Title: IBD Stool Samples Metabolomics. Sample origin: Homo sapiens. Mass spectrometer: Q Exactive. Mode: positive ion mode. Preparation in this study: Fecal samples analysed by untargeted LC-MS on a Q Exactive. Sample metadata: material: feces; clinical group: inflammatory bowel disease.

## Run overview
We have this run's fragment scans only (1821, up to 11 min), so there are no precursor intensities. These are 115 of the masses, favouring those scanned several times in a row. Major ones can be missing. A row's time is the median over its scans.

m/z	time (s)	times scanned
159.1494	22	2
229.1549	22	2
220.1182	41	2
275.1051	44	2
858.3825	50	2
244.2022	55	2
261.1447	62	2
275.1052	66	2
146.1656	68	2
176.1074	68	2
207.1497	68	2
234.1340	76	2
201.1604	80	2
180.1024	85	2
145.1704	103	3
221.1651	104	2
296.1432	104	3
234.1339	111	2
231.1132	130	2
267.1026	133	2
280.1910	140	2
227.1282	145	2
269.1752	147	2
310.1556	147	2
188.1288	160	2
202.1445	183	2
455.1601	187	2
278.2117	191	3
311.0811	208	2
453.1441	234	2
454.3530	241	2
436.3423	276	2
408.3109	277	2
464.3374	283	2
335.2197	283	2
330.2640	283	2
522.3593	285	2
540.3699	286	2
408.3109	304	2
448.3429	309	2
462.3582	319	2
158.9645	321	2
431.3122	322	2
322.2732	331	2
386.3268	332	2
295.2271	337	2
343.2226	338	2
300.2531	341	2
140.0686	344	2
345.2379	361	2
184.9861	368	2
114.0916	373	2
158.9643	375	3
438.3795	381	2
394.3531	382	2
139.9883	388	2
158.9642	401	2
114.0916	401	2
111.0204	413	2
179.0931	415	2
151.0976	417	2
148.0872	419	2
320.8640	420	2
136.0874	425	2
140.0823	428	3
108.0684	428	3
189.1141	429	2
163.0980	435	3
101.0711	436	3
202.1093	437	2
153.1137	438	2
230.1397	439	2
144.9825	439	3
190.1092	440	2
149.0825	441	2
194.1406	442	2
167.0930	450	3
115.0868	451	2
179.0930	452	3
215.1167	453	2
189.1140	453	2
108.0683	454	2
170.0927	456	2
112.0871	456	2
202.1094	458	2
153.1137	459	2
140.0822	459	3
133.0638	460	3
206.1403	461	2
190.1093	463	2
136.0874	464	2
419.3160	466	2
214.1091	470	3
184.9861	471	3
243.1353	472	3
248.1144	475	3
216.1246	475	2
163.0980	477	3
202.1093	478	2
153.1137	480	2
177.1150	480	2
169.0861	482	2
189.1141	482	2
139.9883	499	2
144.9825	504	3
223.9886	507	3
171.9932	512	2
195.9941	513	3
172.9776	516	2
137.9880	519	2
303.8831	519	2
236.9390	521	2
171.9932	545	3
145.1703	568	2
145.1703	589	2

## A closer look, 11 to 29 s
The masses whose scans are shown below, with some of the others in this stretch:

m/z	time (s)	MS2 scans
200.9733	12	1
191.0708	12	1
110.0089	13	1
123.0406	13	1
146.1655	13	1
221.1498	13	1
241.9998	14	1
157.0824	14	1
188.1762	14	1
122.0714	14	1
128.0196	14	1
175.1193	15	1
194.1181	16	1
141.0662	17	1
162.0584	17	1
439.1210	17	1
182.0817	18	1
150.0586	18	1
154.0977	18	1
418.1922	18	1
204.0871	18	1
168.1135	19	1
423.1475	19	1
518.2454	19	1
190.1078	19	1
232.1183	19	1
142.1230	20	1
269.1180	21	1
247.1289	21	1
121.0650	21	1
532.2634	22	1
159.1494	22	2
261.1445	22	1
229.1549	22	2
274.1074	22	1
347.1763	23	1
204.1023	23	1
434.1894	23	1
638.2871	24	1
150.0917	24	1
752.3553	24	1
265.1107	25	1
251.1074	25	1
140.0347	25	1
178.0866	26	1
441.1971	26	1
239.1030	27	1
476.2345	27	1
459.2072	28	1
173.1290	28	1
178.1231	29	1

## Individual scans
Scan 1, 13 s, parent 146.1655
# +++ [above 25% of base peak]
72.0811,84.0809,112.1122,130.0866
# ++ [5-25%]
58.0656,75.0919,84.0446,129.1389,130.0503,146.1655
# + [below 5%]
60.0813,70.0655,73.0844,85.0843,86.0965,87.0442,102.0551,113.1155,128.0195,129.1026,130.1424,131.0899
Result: [M+H]+ of C7H19N3, probably spermidine, NCCCCNCCCN. Much of the strong signal is not assigned to this ion.

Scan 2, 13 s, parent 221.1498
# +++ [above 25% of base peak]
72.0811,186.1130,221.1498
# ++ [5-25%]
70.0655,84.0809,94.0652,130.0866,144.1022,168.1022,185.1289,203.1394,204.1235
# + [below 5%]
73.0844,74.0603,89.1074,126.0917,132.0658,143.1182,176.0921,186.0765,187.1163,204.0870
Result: C9H21N2O4+; most likely C9H20N2O4 as [M+H]+. No structure assigned. Likely class: Organooxygen compounds.
Candidates for C9H20N2O4 [M+H]+, with the chance of each: NCCCCNCC(=O)C(O)C(O)CO (in silico): 18%; 2-(4-aminobutylamino)oxane-3,4,5-triol, NCCCCNC1OCC(O)C(O)C1O: 7%; other: 75%
Fragment ions: m/z 221.1498 C9H21N2O4+ (precursor); m/z 204.1235 C9H18NO4+ (NH3 lost); m/z 203.1394 C9H19N2O3+ (H2O lost); m/z 186.1130 C9H16NO3+ (H2O + NH3 lost); m/z 185.1289 C9H17N2O2+ (2 H2O lost); m/z 168.1022 C9H14NO2+ (2 H2O + NH3 lost); m/z 144.1022 C7H14NO2+ (C2H7NO2 lost); m/z 130.0866 C6H12NO2+ (C3H9NO2 lost); m/z 94.0652 C6H8N+; m/z 84.0809 C5H10N+ (C4H11NO4 lost); m/z 72.0811 C4H10N+ (C5H11NO4 lost); m/z 70.0655 C4H8N+ (C5H13NO4 lost)

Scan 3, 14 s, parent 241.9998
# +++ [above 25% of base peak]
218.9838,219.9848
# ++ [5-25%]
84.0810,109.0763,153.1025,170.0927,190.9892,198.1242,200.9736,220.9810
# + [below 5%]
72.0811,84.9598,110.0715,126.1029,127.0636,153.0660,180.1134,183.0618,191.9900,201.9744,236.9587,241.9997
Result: Likely inorganic or metal-containing ion. A better scan would help confirm this.

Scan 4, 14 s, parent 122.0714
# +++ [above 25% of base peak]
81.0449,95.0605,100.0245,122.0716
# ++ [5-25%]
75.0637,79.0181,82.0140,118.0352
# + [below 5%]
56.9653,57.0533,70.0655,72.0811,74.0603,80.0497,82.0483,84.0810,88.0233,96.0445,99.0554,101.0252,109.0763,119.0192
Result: The ion is C6H8N3+.
Fragment ions: m/z 122.0716 C6H8N3+ (precursor); m/z 95.0605 C5H7N2+ (HCN lost); m/z 81.0449 C4H5N2+ (C2H3N lost)

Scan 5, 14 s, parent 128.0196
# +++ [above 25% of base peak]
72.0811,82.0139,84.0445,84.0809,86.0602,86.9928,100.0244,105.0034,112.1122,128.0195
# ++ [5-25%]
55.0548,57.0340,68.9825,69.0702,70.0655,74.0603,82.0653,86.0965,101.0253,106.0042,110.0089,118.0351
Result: Likely magnesium adduct ion: MgC3H6NO3+.

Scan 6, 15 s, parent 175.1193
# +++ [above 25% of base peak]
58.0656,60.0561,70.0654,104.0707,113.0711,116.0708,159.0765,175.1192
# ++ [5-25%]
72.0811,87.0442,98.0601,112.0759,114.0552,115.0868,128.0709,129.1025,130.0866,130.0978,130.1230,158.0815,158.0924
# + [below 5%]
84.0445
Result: [M+H]+ of C6H14N4O2, probably Arginine, NC(N)=NCCCC(N)C(=O)O.
Candidates for C6H14N4O2 [M+H]+, with the chance of each: Arginine, NC(N)=NCCCC(N)C(=O)O: 87%; other: 13%
Fragment ions: m/z 175.1192 C6H15N4O2+ (precursor); m/z 158.0924 C6H12N3O2+ (NH3 lost); m/z 130.0978 C5H12N3O+ (CH3NO lost); m/z 116.0708 C5H10NO2+ (*CCCC(N)C(=O)O); m/z 115.0868 C5H11N2O+ (CH4N2O lost); m/z 114.0552 C5H8NO2+ (CH7N3 lost); m/z 113.0711 C5H9N2O+ (CH6N2O lost); m/z 104.0707 C4H10NO2+ (*CCC(N)C(=O)O); m/z 98.0601 C5H8NO+ (CH7N3O lost); m/z 87.0442 C4H7O2+ (C2H8N4 lost); m/z 84.0445 C4H6NO+ (C2H9N3O lost); m/z 72.0811 C4H10N+ (C2H5N3O2 lost); m/z 70.0654 C4H8N+ (C2H7N3O2 lost); m/z 58.0656 C3H8N+ (C3H7N3O2 lost)

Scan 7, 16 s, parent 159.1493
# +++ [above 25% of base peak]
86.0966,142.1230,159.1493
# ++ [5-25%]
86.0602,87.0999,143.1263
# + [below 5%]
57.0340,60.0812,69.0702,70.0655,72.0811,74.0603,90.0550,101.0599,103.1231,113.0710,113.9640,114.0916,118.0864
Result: Putatively C3:0 Cadaverine (C8H18N2O, [M+H]+): CCC(=O)NCCCCCN.
Fragment ions: m/z 159.1493 C8H19N2O+ (precursor); m/z 142.1230 C8H16NO+ (NH3 lost); m/z 103.1231 C5H15N2+ (*NCCCCCN); m/z 86.0966 C5H12N+ (*CCCCCN); m/z 86.0602 C4H8NO+ (*CNC(=O)CC); m/z 74.0603 C3H8NO+ (C5H11N lost); m/z 69.0702 C5H9+ (C3H10N2O lost); m/z 60.0812 C3H10N+ (C5H9NO lost); m/z 57.0340 C3H5O+ (C5H14N2 lost)

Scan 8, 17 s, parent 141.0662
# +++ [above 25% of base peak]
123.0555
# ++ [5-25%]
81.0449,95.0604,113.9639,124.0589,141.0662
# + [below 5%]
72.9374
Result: Tentatively imidazole propionate, O=C(O)CCc1c[nH]cn1 (C6H8N2O2, [M+H]+).
Candidates for C6H8N2O2 [M+H]+, with the chance of each: imidazole propionate, O=C(O)CCc1c[nH]cn1: 53%; 2-(1,2-dihydropyrazin-2-yl)acetic acid, O=C(O)CC1C=NC=CN1: 5%; other: 42%
Fragment ions: m/z 141.0662 C6H9N2O2+ (precursor); m/z 123.0555 C6H7N2O+ (H2O lost); m/z 95.0604 C5H7N2+ (CH2O2 lost); m/z 81.0449 C4H5N2+ (C2H4O2 lost)

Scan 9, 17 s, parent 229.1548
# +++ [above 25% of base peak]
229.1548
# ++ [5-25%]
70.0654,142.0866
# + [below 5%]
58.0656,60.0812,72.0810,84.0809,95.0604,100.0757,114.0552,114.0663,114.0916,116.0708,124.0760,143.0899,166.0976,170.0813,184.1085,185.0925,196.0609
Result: Tentatively Tmap, CC(C(=O)N1CCCC1C(=O)[O-])[N+](C)(C)C (C11H21N2O3, [M]+). Likely class: Carboxylic acids and derivatives.
Candidates for C11H20N2O3 [M]+, with the chance of each: Tmap, CC(C(=O)N1CCCC1C(=O)[O-])[N+](C)(C)C: 68%; other: 32%
Fragment ions: m/z 229.1548 C11H21N2O3+ (precursor); m/z 185.0925 C8H13N2O3+ (C3H8 lost); m/z 170.0813 C8H12NO3+ (C3H9N lost); m/z 142.0866 C7H12NO2+ (C4H9NO lost); m/z 124.0760 C7H10NO+ (C4H11NO2 lost); m/z 116.0708 C5H10NO2+ (C6H11NO lost); m/z 114.0916 C6H12NO+ (C5H9NO2 lost); m/z 114.0552 C5H8NO2+ (C6H13NO lost); m/z 100.0757 C5H10NO+ (C6H11NO2 lost); m/z 95.0604 C5H7N2+ (C6H14O3 lost); m/z 72.0810 C4H10N+ (C7H11NO3 lost); m/z 70.0654 C4H8N+ (C7H13NO3 lost); m/z 60.0812 C3H10N+ (C8H11NO3 lost); m/z 58.0656 C3H8N+ (C8H13NO3 lost)

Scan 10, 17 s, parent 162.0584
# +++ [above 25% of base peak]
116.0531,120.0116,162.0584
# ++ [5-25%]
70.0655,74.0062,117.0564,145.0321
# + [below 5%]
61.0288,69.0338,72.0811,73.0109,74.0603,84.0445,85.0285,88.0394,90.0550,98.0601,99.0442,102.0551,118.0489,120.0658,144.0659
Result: Tentatively S-allyl-L-cysteine, C=CCSCC(N)C(=O)O (C6H11NO2S, [M+H]+). Likely class: Carboxylic acids and derivatives.
Candidates for C6H11NO2S [M+H]+, with the chance of each: S-allyl-L-cysteine, C=CCSCC(N)C(=O)O: 58%; 6-methylthiomorpholine-3-carboxylic acid, CC1CNC(C(=O)O)CS1: 5%; 5-methylthiomorpholine-3-carboxylic acid, CC1CSCC(C(=O)O)N1: 3%; other: 34%
Fragment ions: m/z 162.0584 C6H12NO2S+ (precursor); m/z 145.0321 C6H9O2S+ (NH3 lost); m/z 120.0116 C3H6NO2S+ (C3H6 lost); m/z 116.0531 C5H10NS+ (CH2O2 lost); m/z 74.0062 C2H4NS+ (C4H8O2 lost); m/z 73.0109 C3H5S+ (C3H7NO2 lost); m/z 70.0655 C4H8N+ (C2H4O2S lost)

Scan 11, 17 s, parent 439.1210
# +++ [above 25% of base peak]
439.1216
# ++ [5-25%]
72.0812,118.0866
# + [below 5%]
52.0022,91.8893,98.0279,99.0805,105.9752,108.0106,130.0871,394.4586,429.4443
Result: Best ion formula, uncertain: C15H28KO12+. This ion alone may not settle the call.

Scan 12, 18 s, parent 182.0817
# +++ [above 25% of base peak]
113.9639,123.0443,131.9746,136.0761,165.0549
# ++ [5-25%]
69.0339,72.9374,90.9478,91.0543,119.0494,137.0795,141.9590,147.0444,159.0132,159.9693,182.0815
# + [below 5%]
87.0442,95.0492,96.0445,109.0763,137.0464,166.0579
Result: The ion is C9H12NO3+. Likely class: Carboxylic acids and derivatives.
Fragment ions: m/z 182.0815 C9H12NO3+ (precursor); m/z 165.0549 C9H9O3+ (NH3 lost); m/z 147.0444 C9H7O2+ (H2O + NH3 lost); m/z 136.0761 C8H10NO+ (CH2O2 lost); m/z 123.0443 C7H7O2+ (C2H5NO lost); m/z 119.0494 C8H7O+ (CH5NO2 lost); m/z 96.0445 C5H6NO+ (C4H6O2 lost); m/z 91.0543 C7H7+ (C2H5NO3 lost); m/z 87.0442 C4H7O2+ (C5H5NO lost); m/z 69.0339 C4H5O+ (C5H7NO2 lost)

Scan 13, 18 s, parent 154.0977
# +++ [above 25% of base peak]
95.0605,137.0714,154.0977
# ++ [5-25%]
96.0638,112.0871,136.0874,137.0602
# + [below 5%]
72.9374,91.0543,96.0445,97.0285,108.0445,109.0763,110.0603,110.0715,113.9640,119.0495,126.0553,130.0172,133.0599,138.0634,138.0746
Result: [M+H]+ of C7H11N3O: N-Acetylhistamine, CC(=O)NCCc1c[nH]cn1.
Candidates for C7H11N3O [M+H]+, with the chance of each: N-Acetylhistamine, CC(=O)NCCc1c[nH]cn1: 90%; other: 10%
Fragment ions: m/z 154.0977 C7H12N3O+ (precursor); m/z 137.0714 C7H9N2O+ (NH3 lost); m/z 136.0874 C7H10N3+ (H2O lost); m/z 112.0871 C5H10N3+ (C2H2O lost); m/z 110.0715 C5H8N3+ (C2H4O lost); m/z 96.0445 C5H6NO+ (C2H6N2 lost); m/z 95.0605 C5H7N2+ (*CCc1c[nH]cn1)

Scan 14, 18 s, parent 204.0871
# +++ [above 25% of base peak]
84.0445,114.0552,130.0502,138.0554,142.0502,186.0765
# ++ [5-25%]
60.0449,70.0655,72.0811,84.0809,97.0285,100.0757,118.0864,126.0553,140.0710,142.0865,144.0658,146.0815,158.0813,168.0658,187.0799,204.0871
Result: C8H14NO5+; most likely C8H13NO5 as [M+H]+. No structure assigned. Likely class: Carboxylic acids and derivatives.
Fragment ions: m/z 204.0871 C8H14NO5+ (precursor); m/z 186.0765 C8H12NO4+ (H2O lost); m/z 168.0658 C8H10NO3+ (2 H2O lost); m/z 158.0813 C7H12NO3+ (CH2O2 lost); m/z 146.0815 C6H12NO3+ (C2H2O2 lost); m/z 144.0658 C6H10NO3+ (C2H4O2 lost); m/z 142.0865 C7H12NO2+ (CH2O3 lost); m/z 142.0502 C6H8NO3+ (C2H6O2 lost); m/z 140.0710 C7H10NO2+ (CH2O2 + H2O lost); m/z 138.0554 C7H8NO2+; m/z 130.0502 C5H8NO3+ (C3H6O2 lost); m/z 126.0553 C6H8NO2+ (C2H6O3 lost); m/z 118.0864 C5H12NO2+ (C3H2O3 lost); m/z 114.0552 C5H8NO2+ (C3H6O3 lost); m/z 100.0757 C5H10NO+ (C3H4O4 lost); m/z 97.0285 C5H5O2+ (C3H9NO3 lost); m/z 84.0809 C5H10N+ (C3H4O5 lost); m/z 84.0445 C4H6NO+ (C4H8O4 lost); m/z 72.0811 C4H10N+ (C4H4O5 lost); m/z 70.0655 C4H8N+ (C4H6O5 lost); m/z 60.0449 C2H6NO+ (C6H8O4 lost)

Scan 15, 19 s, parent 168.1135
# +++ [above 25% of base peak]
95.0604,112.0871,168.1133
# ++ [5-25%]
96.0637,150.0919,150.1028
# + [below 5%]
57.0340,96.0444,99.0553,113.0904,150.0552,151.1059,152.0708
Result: C8H13N3O, [M+H]+, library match (level 2). SMILES CCC(=O)NCCc1c[nH]cn1 Isomers are not excluded.
Fragment ions: m/z 168.1133 C8H14N3O+ (precursor); m/z 150.1028 C8H12N3+ (H2O lost); m/z 112.0871 C5H10N3+ (*NCCc1c[nH]cn1); m/z 96.0444 C5H6NO+ (C3H8N2 lost); m/z 95.0604 C5H7N2+ (*CCc1c[nH]cn1); m/z 57.0340 C3H5O+ (C5H9N3 lost)

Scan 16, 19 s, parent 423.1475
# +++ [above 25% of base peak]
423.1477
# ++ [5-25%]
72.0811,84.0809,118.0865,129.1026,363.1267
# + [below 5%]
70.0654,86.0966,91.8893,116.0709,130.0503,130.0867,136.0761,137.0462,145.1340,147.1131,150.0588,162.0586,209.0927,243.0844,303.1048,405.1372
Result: Neutral losses: H2O to 405.1372, C2H4O2 to 363.1267, C6H12O6 to 243.0844. Small ions: 147.1131 C6H15N2O2+, 145.1340 C7H17N2O+, 137.0462 C5H5N4O+, 136.0761 C8H10NO+, 130.0867 C6H12NO2+, 130.0503 C5H8NO3+, 129.1026 C6H13N2O+, 118.0865 C5H12NO2+, 116.0709 C5H10NO2+, 86.0966 C5H12N+, 84.0809 C5H10N+, 72.0811 C4H10N+, 70.0654 C4H8N+. Often a marker: 86.0966 (leucine or isoleucine immonium), 84.0809 (lysine or pipecolate immonium), 70.0654 (proline immonium); isomers are possible. Ranked ion formulas (unconfirmed): C13H23N6O10+, score 0.40. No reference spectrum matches.

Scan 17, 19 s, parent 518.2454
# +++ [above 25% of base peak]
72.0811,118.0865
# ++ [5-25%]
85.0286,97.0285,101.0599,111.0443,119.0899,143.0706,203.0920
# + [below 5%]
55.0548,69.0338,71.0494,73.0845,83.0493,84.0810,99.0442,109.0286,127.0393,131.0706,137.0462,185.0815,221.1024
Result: Best ion formula, uncertain: C20H40NO14+. This ion alone may not settle the call.
Fragment ions: m/z 203.0920 C9H15O5+; m/z 185.0815 C9H13O4+; m/z 143.0706 C7H11O3+; m/z 127.0393 C6H7O3+; m/z 118.0865 C5H12NO2+; m/z 111.0443 C6H7O2+; m/z 101.0599 C5H9O2+; m/z 97.0285 C5H5O2+; m/z 85.0286 C4H5O2+; m/z 72.0811 C4H10N+

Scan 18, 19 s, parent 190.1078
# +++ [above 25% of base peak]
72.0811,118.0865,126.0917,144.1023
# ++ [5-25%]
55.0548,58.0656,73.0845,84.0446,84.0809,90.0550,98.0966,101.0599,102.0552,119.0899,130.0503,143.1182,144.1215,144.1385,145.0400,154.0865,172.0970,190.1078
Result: The ion is C8H16NO4+. Likely class: Carboxylic acids and derivatives.
Fragment ions: m/z 190.1078 C8H16NO4+ (precursor); m/z 172.0970 C8H14NO3+ (H2O lost); m/z 154.0865 C8H12NO2+ (2 H2O lost); m/z 144.1023 C7H14NO2+ (CH2O2 lost); m/z 130.0503 C5H8NO3+ (C3H8O lost); m/z 126.0917 C7H12NO+ (CH2O2 + H2O lost); m/z 118.0865 C5H12NO2+ (C3H4O2 lost); m/z 102.0552 C4H8NO2+ (C4H8O2 lost); m/z 101.0599 C5H9O2+ (C3H7NO2 lost); m/z 98.0966 C6H12N+ (C2H4O4 lost); m/z 90.0550 C3H8NO2+ (C5H8O2 lost); m/z 84.0809 C5H10N+ (C3H6O4 lost); m/z 84.0446 C4H6NO+ (C4H10O3 lost); m/z 72.0811 C4H10N+ (C4H6O4 lost); m/z 58.0656 C3H8N+ (C5H8O4 lost); m/z 55.0548 C4H7+ (C4H9NO4 lost)

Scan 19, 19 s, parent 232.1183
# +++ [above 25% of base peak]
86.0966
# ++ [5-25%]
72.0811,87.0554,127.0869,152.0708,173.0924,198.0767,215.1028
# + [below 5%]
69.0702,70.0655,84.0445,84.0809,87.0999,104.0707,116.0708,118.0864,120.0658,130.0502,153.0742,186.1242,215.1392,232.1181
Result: C10H18NO5+; most likely C10H17NO5 as [M+H]+. No structure assigned. Likely class: Carboxylic acids and derivatives.
Fragment ions: m/z 232.1181 C10H18NO5+ (precursor); m/z 198.0767 C9H12NO4+; m/z 152.0708 C8H10NO2+; m/z 120.0658 C4H10NO3+ (C6H8O2 lost); m/z 86.0966 C5H12N+ (C5H6O5 lost); m/z 72.0811 C4H10N+ (C6H8O5 lost)

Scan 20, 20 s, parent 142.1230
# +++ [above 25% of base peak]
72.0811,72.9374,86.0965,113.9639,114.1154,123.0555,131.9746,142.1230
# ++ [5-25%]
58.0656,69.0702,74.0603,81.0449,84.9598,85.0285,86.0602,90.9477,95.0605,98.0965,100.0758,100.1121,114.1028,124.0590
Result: Appears at about the same time as scan 7, and together they fit one molecule, C8H18N2O, as [M+H]+ there and [M+H-NH3]+ here. The ion is then C8H16NO+.

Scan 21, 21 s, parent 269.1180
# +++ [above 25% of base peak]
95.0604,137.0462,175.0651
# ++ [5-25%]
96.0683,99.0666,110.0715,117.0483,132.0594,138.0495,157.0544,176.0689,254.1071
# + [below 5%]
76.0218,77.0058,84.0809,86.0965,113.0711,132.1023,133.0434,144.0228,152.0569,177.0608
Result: Tentatively CN=C(NC#N)NCCS(=O)Cc1nc[nH]c1C (C10H16N6OS, [M+H]+). Likely class: Azoles.
Candidates for C10H16N6OS [M+H]+, with the chance of each: CN=C(NC#N)NCCS(=O)Cc1nc[nH]c1C: 66%; other: 34%
Fragment ions: m/z 175.0651 C5H11N4OS+ (C5H6N2 lost); m/z 157.0544 C5H9N4S+ (C5H8N2O lost); m/z 144.0228 C4H6N3OS+ (C6H11N3 lost); m/z 137.0462 C5H5N4O+ (C5H12N2S lost); m/z 133.0434 C4H9N2OS+ (C6H8N4 lost); m/z 132.0594 C4H10N3S+ (C6H7N3O lost); m/z 117.0483 C4H9N2S+ (C6H8N4O lost); m/z 110.0715 C5H8N3+ (C5H9N3OS lost); m/z 95.0604 C5H7N2+ (C5H10N4OS lost); m/z 86.0965 C5H12N+ (C5H5N5OS lost)

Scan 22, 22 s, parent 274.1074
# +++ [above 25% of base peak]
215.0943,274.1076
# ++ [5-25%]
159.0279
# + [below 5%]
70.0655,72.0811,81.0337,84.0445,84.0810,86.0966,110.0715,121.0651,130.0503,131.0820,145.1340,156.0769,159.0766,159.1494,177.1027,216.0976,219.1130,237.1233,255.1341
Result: Small ions: 156.0769 C6H10N3O2+, 131.0820 C5H11N2O2+, 130.0503 C5H8NO3+, 121.0651 C8H9O+, 110.0715 C5H8N3+, 86.0966 C5H12N+, 84.0810 C5H10N+, 72.0811 C4H10N+, 70.0655 C4H8N+. No formula scored well. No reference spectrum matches.

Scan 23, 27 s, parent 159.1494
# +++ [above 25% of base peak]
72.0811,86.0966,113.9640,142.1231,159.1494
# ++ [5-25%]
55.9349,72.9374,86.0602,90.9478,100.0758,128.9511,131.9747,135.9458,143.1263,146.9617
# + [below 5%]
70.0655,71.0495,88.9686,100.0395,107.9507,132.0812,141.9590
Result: C8H19N2O+; most likely C8H18N2O as [M+H]+. No structure assigned.
Fragment ions: m/z 159.1494 C8H19N2O+ (precursor); m/z 142.1231 C8H16NO+ (NH3 lost); m/z 100.0758 C5H10NO+ (C3H9N lost); m/z 86.0966 C5H12N+ (C3H7NO lost); m/z 86.0602 C4H8NO+ (C4H11N lost); m/z 72.0811 C4H10N+ (C4H9NO lost)

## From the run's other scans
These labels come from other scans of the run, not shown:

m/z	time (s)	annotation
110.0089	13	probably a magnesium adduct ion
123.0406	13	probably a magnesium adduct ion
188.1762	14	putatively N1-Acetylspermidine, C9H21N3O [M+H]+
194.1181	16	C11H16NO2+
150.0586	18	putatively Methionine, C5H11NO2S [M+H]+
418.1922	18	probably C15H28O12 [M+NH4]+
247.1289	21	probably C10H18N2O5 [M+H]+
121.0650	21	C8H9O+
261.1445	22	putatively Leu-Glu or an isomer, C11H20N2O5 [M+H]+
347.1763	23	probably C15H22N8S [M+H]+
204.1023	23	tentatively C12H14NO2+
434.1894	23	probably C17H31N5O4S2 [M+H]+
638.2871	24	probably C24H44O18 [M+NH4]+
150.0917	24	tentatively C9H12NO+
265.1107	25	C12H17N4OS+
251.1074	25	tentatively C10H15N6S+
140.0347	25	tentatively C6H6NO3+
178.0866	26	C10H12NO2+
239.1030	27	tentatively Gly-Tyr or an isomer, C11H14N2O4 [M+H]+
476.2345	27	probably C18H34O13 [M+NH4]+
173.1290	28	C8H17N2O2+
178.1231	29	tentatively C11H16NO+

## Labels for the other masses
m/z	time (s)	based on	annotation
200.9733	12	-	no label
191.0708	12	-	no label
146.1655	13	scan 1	likely spermidine, C7H19N3 [M+H]+ (the spectrum may be mixed)
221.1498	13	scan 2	probably C9H20N2O4 [M+H]+
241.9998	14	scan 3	probably an inorganic or metal-containing ion
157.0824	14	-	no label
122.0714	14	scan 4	C6H8N3+
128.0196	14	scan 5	probably a magnesium adduct ion
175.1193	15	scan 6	likely Arginine, C6H14N4O2 [M+H]+
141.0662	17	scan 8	tentatively imidazole propionate, C6H8N2O2 [M+H]+
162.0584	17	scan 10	tentatively S-allyl-L-cysteine, C6H11NO2S [M+H]+
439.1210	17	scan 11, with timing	probably [M+K]+ of the molecule that gives 418.1922 (C15H28O12)
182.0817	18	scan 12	C9H12NO3+
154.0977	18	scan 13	N-Acetylhistamine, C7H11N3O [M+H]+
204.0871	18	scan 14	probably C8H13NO5 [M+H]+
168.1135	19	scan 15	putatively CCC(=O)NCCc1c[nH]cn1, C8H13N3O [M+H]+
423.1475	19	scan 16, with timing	probably [M+Na]+ of the molecule that gives 418.1922 (C15H28O12)
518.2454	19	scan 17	tentatively C20H40NO14+
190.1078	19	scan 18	C8H16NO4+
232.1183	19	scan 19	probably C10H17NO5 [M+H]+
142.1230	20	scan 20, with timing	probably [M+H-NH3]+ of the molecule that gives 159.1494 (putatively C3:0 Cadaverine)
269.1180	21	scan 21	tentatively CN=C(NC#N)NCCS(=O)Cc1nc[nH]c1C, C10H16N6OS [M+H]+
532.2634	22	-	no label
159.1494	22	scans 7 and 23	putatively C3:0 Cadaverine, C8H18N2O [M+H]+
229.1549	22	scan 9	tentatively Tmap, C11H21N2O3 [M]+
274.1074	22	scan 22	no label
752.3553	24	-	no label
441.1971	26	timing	probably [M+H-H2O]+ of the molecule that gives 476.2345 (C18H34O13)
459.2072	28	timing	probably [M+H]+ of the molecule that gives 476.2345 (C18H34O13)

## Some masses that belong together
- At 18 s, 3 masses probably come from one molecule, C15H28O12: 418.1922 [M+NH4]+, 423.1475 [M+Na]+ and 439.1210 [M+K]+.
- At 22 s, 2 masses probably come from one molecule, putatively C3:0 Cadaverine (C8H18N2O): 159.1494 [M+H]+ and 142.1230 [M+H-NH3]+.
- At 27 s, 3 masses probably come from one molecule, C18H34O13: 476.2345 [M+NH4]+, 459.2072 [M+H]+ and 441.1971 [M+H-H2O]+.